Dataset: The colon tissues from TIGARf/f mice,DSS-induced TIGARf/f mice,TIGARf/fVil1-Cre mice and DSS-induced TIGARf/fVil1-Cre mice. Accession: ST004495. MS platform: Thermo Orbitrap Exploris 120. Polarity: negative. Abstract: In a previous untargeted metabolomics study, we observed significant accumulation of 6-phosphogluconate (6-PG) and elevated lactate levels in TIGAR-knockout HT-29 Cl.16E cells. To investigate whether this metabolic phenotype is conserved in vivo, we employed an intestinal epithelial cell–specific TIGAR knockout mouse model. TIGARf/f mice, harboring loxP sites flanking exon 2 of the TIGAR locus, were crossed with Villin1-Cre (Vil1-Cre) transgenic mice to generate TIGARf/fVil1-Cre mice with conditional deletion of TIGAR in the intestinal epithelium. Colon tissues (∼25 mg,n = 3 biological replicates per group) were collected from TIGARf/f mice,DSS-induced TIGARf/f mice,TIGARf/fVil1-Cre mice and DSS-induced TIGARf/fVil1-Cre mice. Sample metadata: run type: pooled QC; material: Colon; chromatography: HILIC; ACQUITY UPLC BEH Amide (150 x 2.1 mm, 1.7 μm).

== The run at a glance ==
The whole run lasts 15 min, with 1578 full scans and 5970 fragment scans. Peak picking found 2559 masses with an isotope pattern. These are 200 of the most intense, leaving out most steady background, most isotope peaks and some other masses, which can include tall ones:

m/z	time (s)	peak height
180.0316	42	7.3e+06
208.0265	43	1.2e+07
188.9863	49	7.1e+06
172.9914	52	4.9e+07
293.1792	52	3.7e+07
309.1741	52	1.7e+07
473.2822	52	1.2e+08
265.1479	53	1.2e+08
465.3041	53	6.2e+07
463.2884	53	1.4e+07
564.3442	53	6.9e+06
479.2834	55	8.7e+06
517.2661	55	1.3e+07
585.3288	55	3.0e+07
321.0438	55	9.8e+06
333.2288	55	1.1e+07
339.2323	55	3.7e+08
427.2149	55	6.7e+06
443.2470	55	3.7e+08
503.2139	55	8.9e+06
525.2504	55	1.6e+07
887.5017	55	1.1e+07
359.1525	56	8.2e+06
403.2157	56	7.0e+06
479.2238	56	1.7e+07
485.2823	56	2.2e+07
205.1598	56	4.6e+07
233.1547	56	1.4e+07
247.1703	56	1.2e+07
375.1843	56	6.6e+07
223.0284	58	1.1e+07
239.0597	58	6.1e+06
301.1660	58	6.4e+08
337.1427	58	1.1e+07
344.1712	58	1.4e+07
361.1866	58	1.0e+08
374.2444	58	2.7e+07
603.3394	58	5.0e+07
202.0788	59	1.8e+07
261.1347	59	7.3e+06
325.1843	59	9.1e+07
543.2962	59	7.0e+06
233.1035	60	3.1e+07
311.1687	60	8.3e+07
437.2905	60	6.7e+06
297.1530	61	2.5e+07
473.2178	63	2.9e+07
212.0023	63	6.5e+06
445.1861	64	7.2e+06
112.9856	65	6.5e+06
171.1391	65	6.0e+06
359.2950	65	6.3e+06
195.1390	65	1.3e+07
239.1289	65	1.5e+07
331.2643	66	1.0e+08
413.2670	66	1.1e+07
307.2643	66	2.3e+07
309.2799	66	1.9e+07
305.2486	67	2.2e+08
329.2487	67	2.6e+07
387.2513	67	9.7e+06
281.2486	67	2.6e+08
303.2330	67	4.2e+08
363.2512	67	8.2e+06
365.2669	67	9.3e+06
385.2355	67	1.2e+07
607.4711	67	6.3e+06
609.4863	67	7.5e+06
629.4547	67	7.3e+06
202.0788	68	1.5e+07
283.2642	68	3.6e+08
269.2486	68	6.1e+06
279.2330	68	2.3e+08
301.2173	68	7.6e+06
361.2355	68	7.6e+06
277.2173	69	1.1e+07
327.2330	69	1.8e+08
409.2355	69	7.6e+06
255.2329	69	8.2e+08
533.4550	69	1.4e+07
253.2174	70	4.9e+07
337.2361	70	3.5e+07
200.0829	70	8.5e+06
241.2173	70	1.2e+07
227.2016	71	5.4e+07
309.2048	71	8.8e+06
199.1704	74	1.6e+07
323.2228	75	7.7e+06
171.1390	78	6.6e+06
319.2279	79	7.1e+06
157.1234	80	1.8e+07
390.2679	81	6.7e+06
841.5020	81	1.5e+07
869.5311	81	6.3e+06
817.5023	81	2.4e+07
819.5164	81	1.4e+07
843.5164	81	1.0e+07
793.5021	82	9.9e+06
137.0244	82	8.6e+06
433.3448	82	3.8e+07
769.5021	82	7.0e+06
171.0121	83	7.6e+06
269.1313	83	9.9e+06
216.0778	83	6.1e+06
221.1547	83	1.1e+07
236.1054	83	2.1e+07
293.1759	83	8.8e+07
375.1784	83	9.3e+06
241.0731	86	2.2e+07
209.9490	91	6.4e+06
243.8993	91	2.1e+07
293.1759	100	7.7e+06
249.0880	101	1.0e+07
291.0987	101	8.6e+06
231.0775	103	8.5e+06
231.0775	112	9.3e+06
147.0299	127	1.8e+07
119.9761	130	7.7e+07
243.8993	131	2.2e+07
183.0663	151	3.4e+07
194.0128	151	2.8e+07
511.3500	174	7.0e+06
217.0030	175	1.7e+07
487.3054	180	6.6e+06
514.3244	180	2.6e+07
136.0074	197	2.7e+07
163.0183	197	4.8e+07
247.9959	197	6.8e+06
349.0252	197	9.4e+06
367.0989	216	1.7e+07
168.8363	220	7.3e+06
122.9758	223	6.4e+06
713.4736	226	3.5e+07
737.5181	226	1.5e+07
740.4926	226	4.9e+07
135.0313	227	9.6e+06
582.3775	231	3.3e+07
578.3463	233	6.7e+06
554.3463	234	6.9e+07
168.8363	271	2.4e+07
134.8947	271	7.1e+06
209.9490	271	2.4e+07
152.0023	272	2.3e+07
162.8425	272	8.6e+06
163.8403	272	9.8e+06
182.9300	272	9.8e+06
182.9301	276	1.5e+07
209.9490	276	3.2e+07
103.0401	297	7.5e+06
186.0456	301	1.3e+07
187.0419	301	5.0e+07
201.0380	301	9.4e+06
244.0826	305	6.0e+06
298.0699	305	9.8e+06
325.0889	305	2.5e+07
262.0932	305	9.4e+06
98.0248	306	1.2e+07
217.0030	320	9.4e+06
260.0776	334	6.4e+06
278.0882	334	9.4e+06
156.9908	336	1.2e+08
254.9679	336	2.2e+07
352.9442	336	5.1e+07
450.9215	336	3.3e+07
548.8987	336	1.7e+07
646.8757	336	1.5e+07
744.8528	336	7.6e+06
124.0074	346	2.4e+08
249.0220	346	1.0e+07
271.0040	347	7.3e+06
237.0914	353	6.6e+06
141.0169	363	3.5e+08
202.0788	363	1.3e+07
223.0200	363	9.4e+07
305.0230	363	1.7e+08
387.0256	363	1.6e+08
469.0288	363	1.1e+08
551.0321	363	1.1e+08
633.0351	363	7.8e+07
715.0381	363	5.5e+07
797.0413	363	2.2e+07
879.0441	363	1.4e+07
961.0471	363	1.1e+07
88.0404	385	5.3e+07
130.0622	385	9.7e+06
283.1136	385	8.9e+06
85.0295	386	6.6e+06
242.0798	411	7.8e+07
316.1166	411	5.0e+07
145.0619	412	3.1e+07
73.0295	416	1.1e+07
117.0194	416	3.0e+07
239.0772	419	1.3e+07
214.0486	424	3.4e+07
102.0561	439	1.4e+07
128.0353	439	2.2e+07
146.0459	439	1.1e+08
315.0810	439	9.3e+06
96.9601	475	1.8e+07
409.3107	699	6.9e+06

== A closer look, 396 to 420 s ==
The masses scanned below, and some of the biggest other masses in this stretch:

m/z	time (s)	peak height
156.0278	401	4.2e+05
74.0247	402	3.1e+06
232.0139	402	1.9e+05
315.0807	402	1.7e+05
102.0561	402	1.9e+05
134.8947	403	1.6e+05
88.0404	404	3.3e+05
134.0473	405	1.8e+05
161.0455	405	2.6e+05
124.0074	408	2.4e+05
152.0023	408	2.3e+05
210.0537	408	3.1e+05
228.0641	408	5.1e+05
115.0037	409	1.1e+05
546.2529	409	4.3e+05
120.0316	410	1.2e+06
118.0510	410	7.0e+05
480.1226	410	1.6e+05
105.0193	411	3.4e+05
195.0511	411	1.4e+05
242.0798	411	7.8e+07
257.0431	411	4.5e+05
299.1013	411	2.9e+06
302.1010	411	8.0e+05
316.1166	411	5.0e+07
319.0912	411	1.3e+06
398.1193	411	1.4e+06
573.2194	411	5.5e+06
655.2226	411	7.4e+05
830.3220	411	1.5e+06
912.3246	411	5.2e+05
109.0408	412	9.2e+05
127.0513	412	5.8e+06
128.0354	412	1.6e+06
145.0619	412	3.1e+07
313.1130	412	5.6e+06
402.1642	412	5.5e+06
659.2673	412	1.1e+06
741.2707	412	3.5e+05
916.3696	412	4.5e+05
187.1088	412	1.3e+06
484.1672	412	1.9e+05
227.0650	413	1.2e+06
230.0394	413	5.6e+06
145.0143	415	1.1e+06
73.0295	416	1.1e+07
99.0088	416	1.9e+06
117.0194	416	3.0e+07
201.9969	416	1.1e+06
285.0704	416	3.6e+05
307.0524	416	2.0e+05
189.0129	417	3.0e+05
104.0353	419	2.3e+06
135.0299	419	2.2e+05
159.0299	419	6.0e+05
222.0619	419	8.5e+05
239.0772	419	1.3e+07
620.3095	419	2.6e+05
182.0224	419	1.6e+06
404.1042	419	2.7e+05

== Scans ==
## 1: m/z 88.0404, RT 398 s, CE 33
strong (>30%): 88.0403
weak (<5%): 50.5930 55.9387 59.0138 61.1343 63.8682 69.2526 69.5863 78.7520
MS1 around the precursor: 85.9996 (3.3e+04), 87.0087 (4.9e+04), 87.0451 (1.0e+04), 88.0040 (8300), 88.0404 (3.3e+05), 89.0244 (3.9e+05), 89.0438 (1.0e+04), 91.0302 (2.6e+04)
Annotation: Ion formula probably C3H6NO2-. Possibly formed in the source.

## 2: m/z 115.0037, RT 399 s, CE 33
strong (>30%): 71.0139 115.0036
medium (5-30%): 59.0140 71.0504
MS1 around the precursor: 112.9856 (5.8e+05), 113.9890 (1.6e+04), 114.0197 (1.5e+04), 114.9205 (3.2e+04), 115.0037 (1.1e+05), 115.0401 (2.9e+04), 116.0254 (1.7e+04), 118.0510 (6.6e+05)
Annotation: The ion is C4H3O4-. Confidence 1.00.
Annotated peaks: m/z 115.0036 precursor; m/z 71.0139 C3H3O2-; m/z 59.0140 C2H3O2-

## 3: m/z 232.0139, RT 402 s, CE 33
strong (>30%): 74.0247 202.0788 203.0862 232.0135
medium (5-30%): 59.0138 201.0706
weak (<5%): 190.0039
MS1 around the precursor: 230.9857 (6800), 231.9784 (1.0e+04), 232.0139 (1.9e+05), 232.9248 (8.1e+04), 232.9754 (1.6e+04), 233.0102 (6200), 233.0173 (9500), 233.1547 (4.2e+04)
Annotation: Fragments with one fitting formula: 74.0247 C2H4NO2-, 59.0138 C2H3O2-. Commonly read as 74.0247 (glycinate), though other structures fit.

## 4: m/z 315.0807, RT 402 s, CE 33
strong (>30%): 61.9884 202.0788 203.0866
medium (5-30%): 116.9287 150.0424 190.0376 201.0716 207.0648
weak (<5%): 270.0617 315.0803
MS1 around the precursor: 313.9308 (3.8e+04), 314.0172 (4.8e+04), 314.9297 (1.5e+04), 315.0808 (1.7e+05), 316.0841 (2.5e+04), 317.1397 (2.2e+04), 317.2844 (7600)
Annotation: Tentative formulas, best first: C16H15N2O3S-, score 0.13.

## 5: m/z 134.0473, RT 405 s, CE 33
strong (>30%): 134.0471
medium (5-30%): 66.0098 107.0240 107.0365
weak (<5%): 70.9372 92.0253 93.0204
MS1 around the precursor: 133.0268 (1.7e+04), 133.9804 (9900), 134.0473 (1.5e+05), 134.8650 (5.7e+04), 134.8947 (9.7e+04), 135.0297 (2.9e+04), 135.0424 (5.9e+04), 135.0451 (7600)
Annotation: The ion is C5H4N5-. Confidence 1.00.
Annotated peaks: m/z 134.0471 precursor; m/z 107.0365 C4H3N4-; m/z 92.0253 C4H2N3-

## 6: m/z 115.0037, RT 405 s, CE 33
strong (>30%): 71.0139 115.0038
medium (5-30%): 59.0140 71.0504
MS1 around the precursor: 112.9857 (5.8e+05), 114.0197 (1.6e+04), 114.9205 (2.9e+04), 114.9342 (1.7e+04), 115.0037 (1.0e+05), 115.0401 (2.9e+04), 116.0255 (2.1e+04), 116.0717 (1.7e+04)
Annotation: The ion is C4H3O4-. Confidence 1.00.
Annotated peaks: m/z 115.0038 precursor; m/z 71.0139 C3H3O2-; m/z 59.0140 C2H3O2-

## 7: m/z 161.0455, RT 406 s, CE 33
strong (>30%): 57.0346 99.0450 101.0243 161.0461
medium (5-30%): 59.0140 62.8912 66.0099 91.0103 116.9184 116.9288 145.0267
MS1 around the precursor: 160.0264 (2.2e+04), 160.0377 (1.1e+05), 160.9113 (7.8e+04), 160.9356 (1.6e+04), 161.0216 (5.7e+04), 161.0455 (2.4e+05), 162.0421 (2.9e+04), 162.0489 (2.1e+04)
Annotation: The ion is C6H9O5-. Confidence 1.00. Class: Fatty Acyls.
Annotated peaks: m/z 161.0461 precursor; m/z 101.0243 C4H5O3-; m/z 99.0450 C5H7O2-; m/z 59.0140 C2H3O2-; m/z 57.0346 C3H5O-

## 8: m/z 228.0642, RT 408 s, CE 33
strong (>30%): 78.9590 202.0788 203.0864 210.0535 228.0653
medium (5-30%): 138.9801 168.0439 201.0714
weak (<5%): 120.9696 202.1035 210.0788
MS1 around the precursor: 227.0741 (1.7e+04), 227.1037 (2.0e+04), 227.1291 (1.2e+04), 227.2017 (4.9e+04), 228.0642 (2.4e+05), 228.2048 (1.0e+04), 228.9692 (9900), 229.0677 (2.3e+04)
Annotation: Ion C6H15NO6P-, likely [M-H]- of C6H16NO6P; structure open. Confidence 0.91. Class: Organic phosphoric acids and derivatives.
Annotated peaks: m/z 228.0653 precursor; m/z 210.0535 C6H13NO5P-; m/z 168.0439 C4H11NO4P-; m/z 138.9801 C2H4O5P-; m/z 78.9590 O3P-

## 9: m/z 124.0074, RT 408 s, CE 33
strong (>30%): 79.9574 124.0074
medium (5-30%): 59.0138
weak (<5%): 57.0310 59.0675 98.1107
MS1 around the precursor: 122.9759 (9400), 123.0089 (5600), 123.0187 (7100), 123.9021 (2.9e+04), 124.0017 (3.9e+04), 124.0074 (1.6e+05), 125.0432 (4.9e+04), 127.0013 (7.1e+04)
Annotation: Ion C2H6NO3S-, likely [M-H]- of C2H7NO3S; structure open. Confidence 0.98.
Annotated peaks: m/z 124.0074 precursor; m/z 59.0138 C2H3O2-
Chance of each structure for C2H7NO3S [M-H]-: Taurine, NCCS(=O)(=O)O (48%); dimethylsulfamic acid, CN(C)S(=O)(=O)O (4%); none of these (48%)

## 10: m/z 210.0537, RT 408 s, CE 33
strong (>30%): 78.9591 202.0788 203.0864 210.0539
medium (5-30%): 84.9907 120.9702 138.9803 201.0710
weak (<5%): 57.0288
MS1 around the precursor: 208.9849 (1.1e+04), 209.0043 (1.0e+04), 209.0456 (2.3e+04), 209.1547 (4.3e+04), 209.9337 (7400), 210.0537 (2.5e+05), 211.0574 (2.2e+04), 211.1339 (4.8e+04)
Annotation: Elutes with scan 8, and the two masses fit one molecule, C6H16NO6P, as [M-H]- there and [M-H-H2O]- here. The ion is then C6H13NO5P-.

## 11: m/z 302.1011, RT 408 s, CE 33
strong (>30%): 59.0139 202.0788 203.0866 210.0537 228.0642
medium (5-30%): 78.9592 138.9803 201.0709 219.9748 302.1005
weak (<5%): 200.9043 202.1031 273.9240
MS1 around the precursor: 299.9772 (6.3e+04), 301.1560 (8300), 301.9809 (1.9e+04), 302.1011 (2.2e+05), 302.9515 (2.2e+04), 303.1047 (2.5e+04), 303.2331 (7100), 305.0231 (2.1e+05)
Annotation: Ion C9H21NO8P-, likely [M+CH3COO]- of C7H18NO6P; structure open. This ion alone may not settle the call. Confidence 0.91.
Annotated peaks: m/z 302.1005 precursor; m/z 228.0642 C6H15NO6P-; m/z 210.0537 C6H13NO5P-; m/z 138.9803 C2H4O5P-; m/z 78.9592 O3P-; m/z 59.0139 C2H3O2-

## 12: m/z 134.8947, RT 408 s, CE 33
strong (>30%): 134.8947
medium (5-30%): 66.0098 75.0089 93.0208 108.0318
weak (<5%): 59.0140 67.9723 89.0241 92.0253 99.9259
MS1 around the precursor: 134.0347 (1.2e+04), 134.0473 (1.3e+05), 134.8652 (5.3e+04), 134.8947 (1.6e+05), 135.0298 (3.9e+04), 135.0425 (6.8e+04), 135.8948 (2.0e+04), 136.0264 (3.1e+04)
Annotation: No annotation. The spectrum may be mixed.

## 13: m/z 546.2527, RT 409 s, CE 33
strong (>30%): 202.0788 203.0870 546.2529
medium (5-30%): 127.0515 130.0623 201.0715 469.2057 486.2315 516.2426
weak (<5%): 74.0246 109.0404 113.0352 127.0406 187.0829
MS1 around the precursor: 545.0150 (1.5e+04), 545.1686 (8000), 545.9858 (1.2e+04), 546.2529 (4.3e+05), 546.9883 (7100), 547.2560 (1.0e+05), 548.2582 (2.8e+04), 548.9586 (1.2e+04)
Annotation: Losses from the precursor: C2H4O2 to 486.2315. Fragments with one fitting formula: 127.0515 C5H7N2O2-, 113.0352 C4H5N2O2-, 74.0246 C2H4NO2-.

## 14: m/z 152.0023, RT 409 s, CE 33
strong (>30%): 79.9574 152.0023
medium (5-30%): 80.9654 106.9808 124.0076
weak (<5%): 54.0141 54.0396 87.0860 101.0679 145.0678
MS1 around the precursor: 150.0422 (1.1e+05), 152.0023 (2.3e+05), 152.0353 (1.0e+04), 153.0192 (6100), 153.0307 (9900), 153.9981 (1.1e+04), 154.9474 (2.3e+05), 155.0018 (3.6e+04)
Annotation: Ion C3H6NO4S-, likely [M-H]- of C3H7NO4S; structure open. Confidence 0.94. Class: Organic sulfonic acids and derivatives.
Annotated peaks: m/z 152.0023 precursor; m/z 124.0076 C2H6NO3S-; m/z 106.9808 C2H3O3S-; m/z 80.9654 HO3S-
Chance of each structure for C3H7NO4S [M-H]-: 2-formamidoethanesulfonic acid, O=CNCCS(=O)(=O)O (in silico) (19%); none of these (81%)

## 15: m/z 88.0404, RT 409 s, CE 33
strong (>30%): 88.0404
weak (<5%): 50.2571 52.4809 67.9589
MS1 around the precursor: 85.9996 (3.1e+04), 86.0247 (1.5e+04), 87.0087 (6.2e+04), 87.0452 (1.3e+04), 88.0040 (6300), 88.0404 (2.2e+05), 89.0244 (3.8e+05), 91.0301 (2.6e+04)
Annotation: Ion formula probably C3H6NO2-. Possibly formed in the source.

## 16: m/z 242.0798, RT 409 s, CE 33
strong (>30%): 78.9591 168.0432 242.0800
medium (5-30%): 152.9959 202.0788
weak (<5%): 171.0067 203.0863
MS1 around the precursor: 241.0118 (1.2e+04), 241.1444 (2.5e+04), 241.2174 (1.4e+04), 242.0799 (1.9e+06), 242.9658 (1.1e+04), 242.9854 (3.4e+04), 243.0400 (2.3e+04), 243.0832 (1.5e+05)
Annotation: The ion is C7H17NO6P-. Confidence 1.00.
Annotated peaks: m/z 242.0800 precursor; m/z 168.0432 C4H11NO4P-; m/z 152.9959 C3H6O5P-; m/z 78.9591 O3P-

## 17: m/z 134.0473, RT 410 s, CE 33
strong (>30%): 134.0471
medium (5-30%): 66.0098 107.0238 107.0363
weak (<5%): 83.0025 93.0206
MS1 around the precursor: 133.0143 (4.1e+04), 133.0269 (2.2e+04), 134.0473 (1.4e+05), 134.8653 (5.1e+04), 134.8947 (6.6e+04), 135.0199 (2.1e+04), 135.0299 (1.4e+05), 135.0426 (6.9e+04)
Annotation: The ion is C5H4N5-. Confidence 1.00.
Annotated peaks: m/z 134.0471 precursor; m/z 107.0363 C4H3N4-

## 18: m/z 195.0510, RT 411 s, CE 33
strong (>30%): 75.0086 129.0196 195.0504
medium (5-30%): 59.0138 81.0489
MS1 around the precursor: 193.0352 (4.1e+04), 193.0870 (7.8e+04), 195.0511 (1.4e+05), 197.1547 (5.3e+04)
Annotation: Likely Gluconic acid, O=C(O)C(O)C(O)C(O)C(O)CO or a close isomer (C6H12O7, [M-H]-). Confidence 0.88. Class: Organooxygen compounds.
Annotated peaks: m/z 195.0504 precursor; m/z 129.0196 C5H5O4-; m/z 75.0086 C2H3O3-; m/z 59.0138 C2H3O2-
Chance of each structure for C6H12O7 [M-H]-: Gluconic acid, O=C(O)C(O)C(O)C(O)C(O)CO (48%); 6-(hydroxymethyl)oxane-2,3,4,5,5-pentol, OCC1OC(O)C(O)C(O)C1(O)O (6%); none of these (46%)

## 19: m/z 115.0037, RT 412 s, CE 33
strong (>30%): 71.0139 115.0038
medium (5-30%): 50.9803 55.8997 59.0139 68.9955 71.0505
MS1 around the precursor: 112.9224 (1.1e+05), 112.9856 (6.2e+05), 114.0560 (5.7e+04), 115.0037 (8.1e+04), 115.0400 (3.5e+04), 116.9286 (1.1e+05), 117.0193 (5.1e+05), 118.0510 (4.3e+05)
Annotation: The ion is C4H3O4-. Confidence 1.00.
Annotated peaks: m/z 115.0038 precursor; m/z 71.0139 C3H3O2-; m/z 59.0139 C2H3O2-

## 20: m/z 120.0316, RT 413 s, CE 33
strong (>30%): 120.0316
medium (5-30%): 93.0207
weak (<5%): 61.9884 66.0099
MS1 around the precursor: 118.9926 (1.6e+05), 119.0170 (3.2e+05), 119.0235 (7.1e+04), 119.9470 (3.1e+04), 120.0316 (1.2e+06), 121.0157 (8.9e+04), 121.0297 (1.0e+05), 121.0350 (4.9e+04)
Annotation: The ion is C4H2N5-. Confidence 1.00.

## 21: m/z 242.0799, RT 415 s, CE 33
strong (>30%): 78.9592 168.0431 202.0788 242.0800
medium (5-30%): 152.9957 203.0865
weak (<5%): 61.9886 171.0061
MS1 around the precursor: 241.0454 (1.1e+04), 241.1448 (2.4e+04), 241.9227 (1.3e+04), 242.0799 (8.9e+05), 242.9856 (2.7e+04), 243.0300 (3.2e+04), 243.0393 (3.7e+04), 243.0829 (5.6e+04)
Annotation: The ion is C7H17NO6P-. Confidence 1.00.
Annotated peaks: m/z 242.0800 precursor; m/z 171.0061 C3H8O6P-; m/z 168.0431 C4H11NO4P-; m/z 152.9957 C3H6O5P-; m/z 78.9592 O3P-

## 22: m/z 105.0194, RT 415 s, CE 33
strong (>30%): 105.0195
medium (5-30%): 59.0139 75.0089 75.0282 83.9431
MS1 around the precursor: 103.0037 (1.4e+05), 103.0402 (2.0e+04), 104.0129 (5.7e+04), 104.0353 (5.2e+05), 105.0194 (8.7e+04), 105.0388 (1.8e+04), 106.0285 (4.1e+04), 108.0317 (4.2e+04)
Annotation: The ion is C3H5O4-. Confidence 1.00.
Annotated peaks: m/z 105.0195 precursor; m/z 75.0089 C2H3O3-; m/z 59.0139 C2H3O2-

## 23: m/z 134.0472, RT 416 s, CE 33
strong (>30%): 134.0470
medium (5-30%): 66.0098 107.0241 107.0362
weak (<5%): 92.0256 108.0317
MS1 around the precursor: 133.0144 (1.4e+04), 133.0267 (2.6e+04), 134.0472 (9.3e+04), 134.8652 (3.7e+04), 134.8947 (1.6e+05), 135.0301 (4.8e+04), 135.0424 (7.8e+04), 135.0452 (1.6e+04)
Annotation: The ion is C5H4N5-. Confidence 1.00.
Annotated peaks: m/z 134.0470 precursor; m/z 107.0362 C4H3N4-; m/z 92.0256 C4H2N3-

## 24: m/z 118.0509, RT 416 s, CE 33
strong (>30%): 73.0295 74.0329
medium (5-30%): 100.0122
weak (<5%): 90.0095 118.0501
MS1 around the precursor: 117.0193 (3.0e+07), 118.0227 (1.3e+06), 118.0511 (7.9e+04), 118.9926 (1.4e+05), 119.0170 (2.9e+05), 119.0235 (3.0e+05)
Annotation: Ion C4H8NO3-, likely [M-H]- of C4H9NO3; structure open. The spectrum may be mixed.

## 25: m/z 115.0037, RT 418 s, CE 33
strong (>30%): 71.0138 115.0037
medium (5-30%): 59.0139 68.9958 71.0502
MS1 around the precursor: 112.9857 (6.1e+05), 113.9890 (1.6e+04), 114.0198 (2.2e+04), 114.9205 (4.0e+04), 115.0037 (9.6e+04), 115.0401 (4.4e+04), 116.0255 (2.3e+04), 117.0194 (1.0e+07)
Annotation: The ion is C4H3O4-. Confidence 1.00.
Annotated peaks: m/z 115.0037 precursor; m/z 71.0138 C3H3O2-; m/z 59.0139 C2H3O2-

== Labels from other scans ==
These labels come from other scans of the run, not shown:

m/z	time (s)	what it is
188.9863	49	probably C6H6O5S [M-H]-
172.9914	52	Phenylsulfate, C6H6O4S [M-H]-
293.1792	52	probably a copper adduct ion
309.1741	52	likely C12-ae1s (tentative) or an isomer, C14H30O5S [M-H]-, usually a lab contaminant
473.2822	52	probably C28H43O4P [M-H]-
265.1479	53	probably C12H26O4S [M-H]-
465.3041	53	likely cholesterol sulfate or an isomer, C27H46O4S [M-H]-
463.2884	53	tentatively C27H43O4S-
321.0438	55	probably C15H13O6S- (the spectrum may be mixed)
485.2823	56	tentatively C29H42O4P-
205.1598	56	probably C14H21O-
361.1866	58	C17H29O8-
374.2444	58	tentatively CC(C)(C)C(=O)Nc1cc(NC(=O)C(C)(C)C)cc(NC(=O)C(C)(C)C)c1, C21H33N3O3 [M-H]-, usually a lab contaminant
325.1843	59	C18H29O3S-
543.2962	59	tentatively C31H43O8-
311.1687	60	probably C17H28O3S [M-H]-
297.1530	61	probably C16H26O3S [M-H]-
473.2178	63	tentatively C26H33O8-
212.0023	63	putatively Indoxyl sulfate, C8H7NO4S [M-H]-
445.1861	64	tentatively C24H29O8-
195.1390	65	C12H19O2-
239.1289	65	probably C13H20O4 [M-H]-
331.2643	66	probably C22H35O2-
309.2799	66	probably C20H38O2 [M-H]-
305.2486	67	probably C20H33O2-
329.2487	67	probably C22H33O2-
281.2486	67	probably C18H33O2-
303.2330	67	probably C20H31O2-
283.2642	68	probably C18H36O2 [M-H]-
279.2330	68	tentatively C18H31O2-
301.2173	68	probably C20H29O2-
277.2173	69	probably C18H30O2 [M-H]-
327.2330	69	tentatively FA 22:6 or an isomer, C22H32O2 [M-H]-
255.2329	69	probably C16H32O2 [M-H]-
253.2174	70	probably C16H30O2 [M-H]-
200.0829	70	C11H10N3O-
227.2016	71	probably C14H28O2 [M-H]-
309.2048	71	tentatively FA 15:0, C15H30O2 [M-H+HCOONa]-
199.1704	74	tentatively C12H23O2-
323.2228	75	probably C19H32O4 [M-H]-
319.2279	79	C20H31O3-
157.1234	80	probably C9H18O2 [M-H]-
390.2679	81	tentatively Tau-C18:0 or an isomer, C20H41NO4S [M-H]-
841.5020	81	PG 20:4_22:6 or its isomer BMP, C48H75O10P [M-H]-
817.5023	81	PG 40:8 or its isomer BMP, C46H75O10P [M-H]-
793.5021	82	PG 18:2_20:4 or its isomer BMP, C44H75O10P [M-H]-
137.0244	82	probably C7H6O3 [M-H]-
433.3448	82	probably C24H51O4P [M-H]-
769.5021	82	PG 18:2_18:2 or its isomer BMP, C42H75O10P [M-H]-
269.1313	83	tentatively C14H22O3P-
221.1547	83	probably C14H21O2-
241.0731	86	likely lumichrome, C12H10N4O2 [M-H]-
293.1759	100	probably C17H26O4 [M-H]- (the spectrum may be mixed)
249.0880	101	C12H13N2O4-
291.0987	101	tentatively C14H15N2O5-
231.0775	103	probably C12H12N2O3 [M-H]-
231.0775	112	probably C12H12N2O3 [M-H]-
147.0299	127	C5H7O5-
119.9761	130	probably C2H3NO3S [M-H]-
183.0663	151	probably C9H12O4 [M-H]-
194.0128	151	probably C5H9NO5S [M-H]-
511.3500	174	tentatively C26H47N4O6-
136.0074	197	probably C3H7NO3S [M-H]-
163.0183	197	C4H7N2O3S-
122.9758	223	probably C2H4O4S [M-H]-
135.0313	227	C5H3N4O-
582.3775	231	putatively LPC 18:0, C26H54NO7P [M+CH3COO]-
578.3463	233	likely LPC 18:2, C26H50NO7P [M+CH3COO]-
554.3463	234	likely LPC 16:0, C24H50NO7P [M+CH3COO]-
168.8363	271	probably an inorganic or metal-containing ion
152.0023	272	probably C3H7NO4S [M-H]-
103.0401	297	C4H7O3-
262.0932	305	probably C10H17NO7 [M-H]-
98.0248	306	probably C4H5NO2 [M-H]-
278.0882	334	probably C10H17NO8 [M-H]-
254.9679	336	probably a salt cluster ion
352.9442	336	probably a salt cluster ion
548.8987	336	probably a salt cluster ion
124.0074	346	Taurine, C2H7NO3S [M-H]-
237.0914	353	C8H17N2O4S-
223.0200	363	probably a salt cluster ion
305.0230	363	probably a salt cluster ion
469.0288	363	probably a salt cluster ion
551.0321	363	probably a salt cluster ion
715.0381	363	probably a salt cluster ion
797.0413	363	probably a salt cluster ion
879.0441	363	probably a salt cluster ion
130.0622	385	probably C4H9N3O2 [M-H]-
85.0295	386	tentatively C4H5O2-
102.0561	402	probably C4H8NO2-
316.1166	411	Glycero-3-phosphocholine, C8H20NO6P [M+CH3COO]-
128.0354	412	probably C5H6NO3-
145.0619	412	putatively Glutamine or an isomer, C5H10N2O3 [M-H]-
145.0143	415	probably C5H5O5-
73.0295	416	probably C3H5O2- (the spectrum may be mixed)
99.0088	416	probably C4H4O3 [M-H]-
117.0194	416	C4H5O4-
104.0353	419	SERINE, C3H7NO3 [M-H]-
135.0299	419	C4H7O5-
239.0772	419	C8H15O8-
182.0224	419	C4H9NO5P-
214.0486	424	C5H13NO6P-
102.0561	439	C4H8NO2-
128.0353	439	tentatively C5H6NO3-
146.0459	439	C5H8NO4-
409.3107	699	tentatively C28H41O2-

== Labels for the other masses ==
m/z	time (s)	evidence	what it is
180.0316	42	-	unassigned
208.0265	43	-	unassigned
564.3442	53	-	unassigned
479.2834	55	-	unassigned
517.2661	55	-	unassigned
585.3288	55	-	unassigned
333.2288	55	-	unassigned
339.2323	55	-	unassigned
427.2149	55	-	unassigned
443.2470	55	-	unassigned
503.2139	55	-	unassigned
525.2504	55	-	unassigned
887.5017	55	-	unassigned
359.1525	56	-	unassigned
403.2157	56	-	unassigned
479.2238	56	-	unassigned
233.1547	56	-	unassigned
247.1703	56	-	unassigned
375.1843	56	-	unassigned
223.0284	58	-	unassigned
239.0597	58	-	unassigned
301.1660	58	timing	probably [M-H]- of the molecule that gives 361.1866 (C15H26O6)
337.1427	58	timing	probably [M+Cl]- of the molecule that gives 361.1866 (C15H26O6)
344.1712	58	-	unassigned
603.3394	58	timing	probably [2M-H]- of the molecule that gives 361.1866 (C15H26O6)
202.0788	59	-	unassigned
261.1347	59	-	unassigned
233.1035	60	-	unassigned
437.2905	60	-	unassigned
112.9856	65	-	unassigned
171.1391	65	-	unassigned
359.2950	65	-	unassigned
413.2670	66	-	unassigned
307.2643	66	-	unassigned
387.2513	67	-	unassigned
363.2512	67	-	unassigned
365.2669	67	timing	probably [M-H+CH3COONa]- of the molecule that gives 283.2642 (C18H36O2)
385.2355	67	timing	probably [M-H+CH3COONa]- of the molecule that gives 303.2330 (C20H32O2)
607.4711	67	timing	probably [2M-H]- of the molecule that gives 303.2330 (C20H32O2)
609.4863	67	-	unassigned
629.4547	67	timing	probably [2M+Na-2H]- of the molecule that gives 303.2330 (C20H32O2)
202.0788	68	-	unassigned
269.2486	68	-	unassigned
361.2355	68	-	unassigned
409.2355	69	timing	probably [M-H+CH3COONa]- of the molecule that gives 327.2330 (tentatively FA 22:6 or an isomer)
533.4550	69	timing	probably [2M+Na-2H]- of the molecule that gives 255.2329 (C16H32O2)
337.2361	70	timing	probably [M-H+CH3COONa]- of the molecule that gives 255.2329 (C16H32O2)
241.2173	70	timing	probably [M-H]- of the molecule that gives 309.2048 (tentatively FA 15:0)
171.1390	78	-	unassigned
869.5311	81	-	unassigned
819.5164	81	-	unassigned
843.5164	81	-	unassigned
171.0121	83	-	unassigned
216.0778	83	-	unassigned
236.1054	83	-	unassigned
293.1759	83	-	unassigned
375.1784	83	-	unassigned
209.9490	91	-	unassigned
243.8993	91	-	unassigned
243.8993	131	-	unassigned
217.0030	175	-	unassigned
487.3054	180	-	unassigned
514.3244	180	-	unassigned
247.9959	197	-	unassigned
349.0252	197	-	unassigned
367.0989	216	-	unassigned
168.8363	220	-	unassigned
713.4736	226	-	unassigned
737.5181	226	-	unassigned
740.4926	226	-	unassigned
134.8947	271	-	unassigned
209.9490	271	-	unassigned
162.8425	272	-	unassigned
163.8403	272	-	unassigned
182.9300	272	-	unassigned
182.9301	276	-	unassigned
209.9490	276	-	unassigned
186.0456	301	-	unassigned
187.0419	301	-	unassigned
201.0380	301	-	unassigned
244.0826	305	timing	probably [M-H-H2O]- of the molecule that gives 262.0932 (C10H17NO7)
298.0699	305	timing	probably [M+Cl]- of the molecule that gives 262.0932 (C10H17NO7)
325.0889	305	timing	probably [M+NO3]- of the molecule that gives 262.0932 (C10H17NO7)
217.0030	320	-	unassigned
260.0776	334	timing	probably [M-H-H2O]- of the molecule that gives 278.0882 (C10H17NO8)
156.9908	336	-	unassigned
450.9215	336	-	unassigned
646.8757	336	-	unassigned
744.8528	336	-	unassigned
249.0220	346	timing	probably [2M-H]- of the molecule that gives 124.0074 (Taurine)
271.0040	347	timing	probably [2M+Na-2H]- of the molecule that gives 124.0074 (Taurine)
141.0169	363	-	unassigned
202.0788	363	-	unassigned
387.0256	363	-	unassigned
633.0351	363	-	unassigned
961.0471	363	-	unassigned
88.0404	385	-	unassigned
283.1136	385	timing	probably [2M+Na-2H]- of the molecule that gives 130.0622 (C4H9N3O2)
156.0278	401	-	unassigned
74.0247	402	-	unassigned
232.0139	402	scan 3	unassigned
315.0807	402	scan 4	unassigned
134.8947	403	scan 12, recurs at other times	unassigned (perhaps background, or a peak's tail)
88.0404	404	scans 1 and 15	tentatively C3H6NO2-
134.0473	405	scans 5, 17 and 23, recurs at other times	C5H4N5- (perhaps background, or a peak's tail)
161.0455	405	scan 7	C6H9O5-
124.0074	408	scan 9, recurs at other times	probably C2H7NO3S [M-H]- (perhaps background, or a peak's tail)
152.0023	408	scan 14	probably C3H7NO4S [M-H]-
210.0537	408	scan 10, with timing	probably [M-H-H2O]- of the molecule that gives 228.0641 (C6H16NO6P)
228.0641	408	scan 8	probably C6H16NO6P [M-H]-
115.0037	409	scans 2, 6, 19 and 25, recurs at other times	C4H3O4- (perhaps background, or a peak's tail)
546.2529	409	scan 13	unassigned
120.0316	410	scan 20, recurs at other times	C4H2N5- (perhaps background, or a peak's tail)
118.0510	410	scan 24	probably C4H9NO3 [M-H]- (the spectrum may be mixed)
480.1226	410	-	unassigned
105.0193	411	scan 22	C3H5O4-
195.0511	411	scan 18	likely Gluconic acid or an isomer, C6H12O7 [M-H]-
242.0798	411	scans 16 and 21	C7H17NO6P-
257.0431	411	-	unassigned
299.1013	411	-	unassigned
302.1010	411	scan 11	probably C7H18NO6P [M+CH3COO]-
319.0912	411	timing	probably [M+NO3]- of the molecule that gives 316.1166 (Glycero-3-phosphocholine)
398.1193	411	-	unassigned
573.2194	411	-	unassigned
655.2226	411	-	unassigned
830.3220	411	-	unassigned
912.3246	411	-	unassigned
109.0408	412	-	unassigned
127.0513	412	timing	probably [M-H-H2O]- of the molecule that gives 145.0619 (putatively Glutamine or an isomer)
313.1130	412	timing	probably [2M+Na-2H]- of the molecule that gives 145.0619 (putatively Glutamine or an isomer)
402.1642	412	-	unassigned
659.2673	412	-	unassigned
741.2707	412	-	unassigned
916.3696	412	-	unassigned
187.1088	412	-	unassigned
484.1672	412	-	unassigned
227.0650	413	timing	probably [M-H+CH3COONa]- of the molecule that gives 145.0619 (putatively Glutamine or an isomer)
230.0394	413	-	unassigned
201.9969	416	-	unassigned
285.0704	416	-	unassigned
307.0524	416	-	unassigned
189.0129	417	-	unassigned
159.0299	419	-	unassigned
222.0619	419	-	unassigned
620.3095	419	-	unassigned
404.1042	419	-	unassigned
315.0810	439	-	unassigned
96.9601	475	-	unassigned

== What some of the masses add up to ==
- At 58 s, 4 masses probably come from one molecule, C15H26O6: 361.1866 [M+CH3COO]-, 301.1660 [M-H]-, 337.1427 [M+Cl]- and 603.3394 [2M-H]-.
- At 67 s, 4 masses probably come from one molecule, C20H32O2: 303.2330 [M-H]-, 385.2355 [M-H+CH3COONa]-, 607.4711 [2M-H]- and 629.4547 [2M+Na-2H]-.
- At 68 s, 2 masses probably come from one molecule, C18H36O2: 283.2642 [M-H]- and 365.2669 [M-H+CH3COONa]-.
- At 69 s, 2 masses probably come from one molecule, tentatively FA 22:6 or an isomer (C22H32O2): 327.2330 [M-H]- and 409.2355 [M-H+CH3COONa]-.
- At 69 s, 3 masses probably come from one molecule, C16H32O2: 255.2329 [M-H]-, 337.2361 [M-H+CH3COONa]- and 533.4550 [2M+Na-2H]-.
- At 71 s, 2 masses probably come from one molecule, tentatively FA 15:0 (C15H30O2): 309.2048 [M-H+HCOONa]- and 241.2173 [M-H]-.
- At 305 s, 4 masses probably come from one molecule, C10H17NO7: 262.0932 [M-H]-, 298.0699 [M+Cl]-, 325.0889 [M+NO3]- and 244.0826 [M-H-H2O]-.
- At 334 s, 2 masses probably come from one molecule, C10H17NO8: 278.0882 [M-H]- and 260.0776 [M-H-H2O]-.
- At 346 s, 3 masses probably come from one molecule, Taurine (C2H7NO3S): 124.0074 [M-H]-, 249.0220 [2M-H]- and 271.0040 [2M+Na-2H]-.
- At 385 s, 2 masses probably come from one molecule, C4H9N3O2: 130.0622 [M-H]- and 283.1136 [2M+Na-2H]-.
- At 408 s, 2 masses probably come from one molecule, C6H16NO6P: 228.0641 [M-H]- and 210.0537 [M-H-H2O]-.
- At 411 s, 2 masses probably come from one molecule, Glycero-3-phosphocholine (C8H20NO6P): 316.1166 [M+CH3COO]- and 319.0912 [M+NO3]-.
- At 412 s, 4 masses probably come from one molecule, putatively Glutamine or an isomer (C5H10N2O3): 145.0619 [M-H]-, 227.0650 [M-H+CH3COONa]-, 127.0513 [M-H-H2O]- and 313.1130 [2M+Na-2H]-.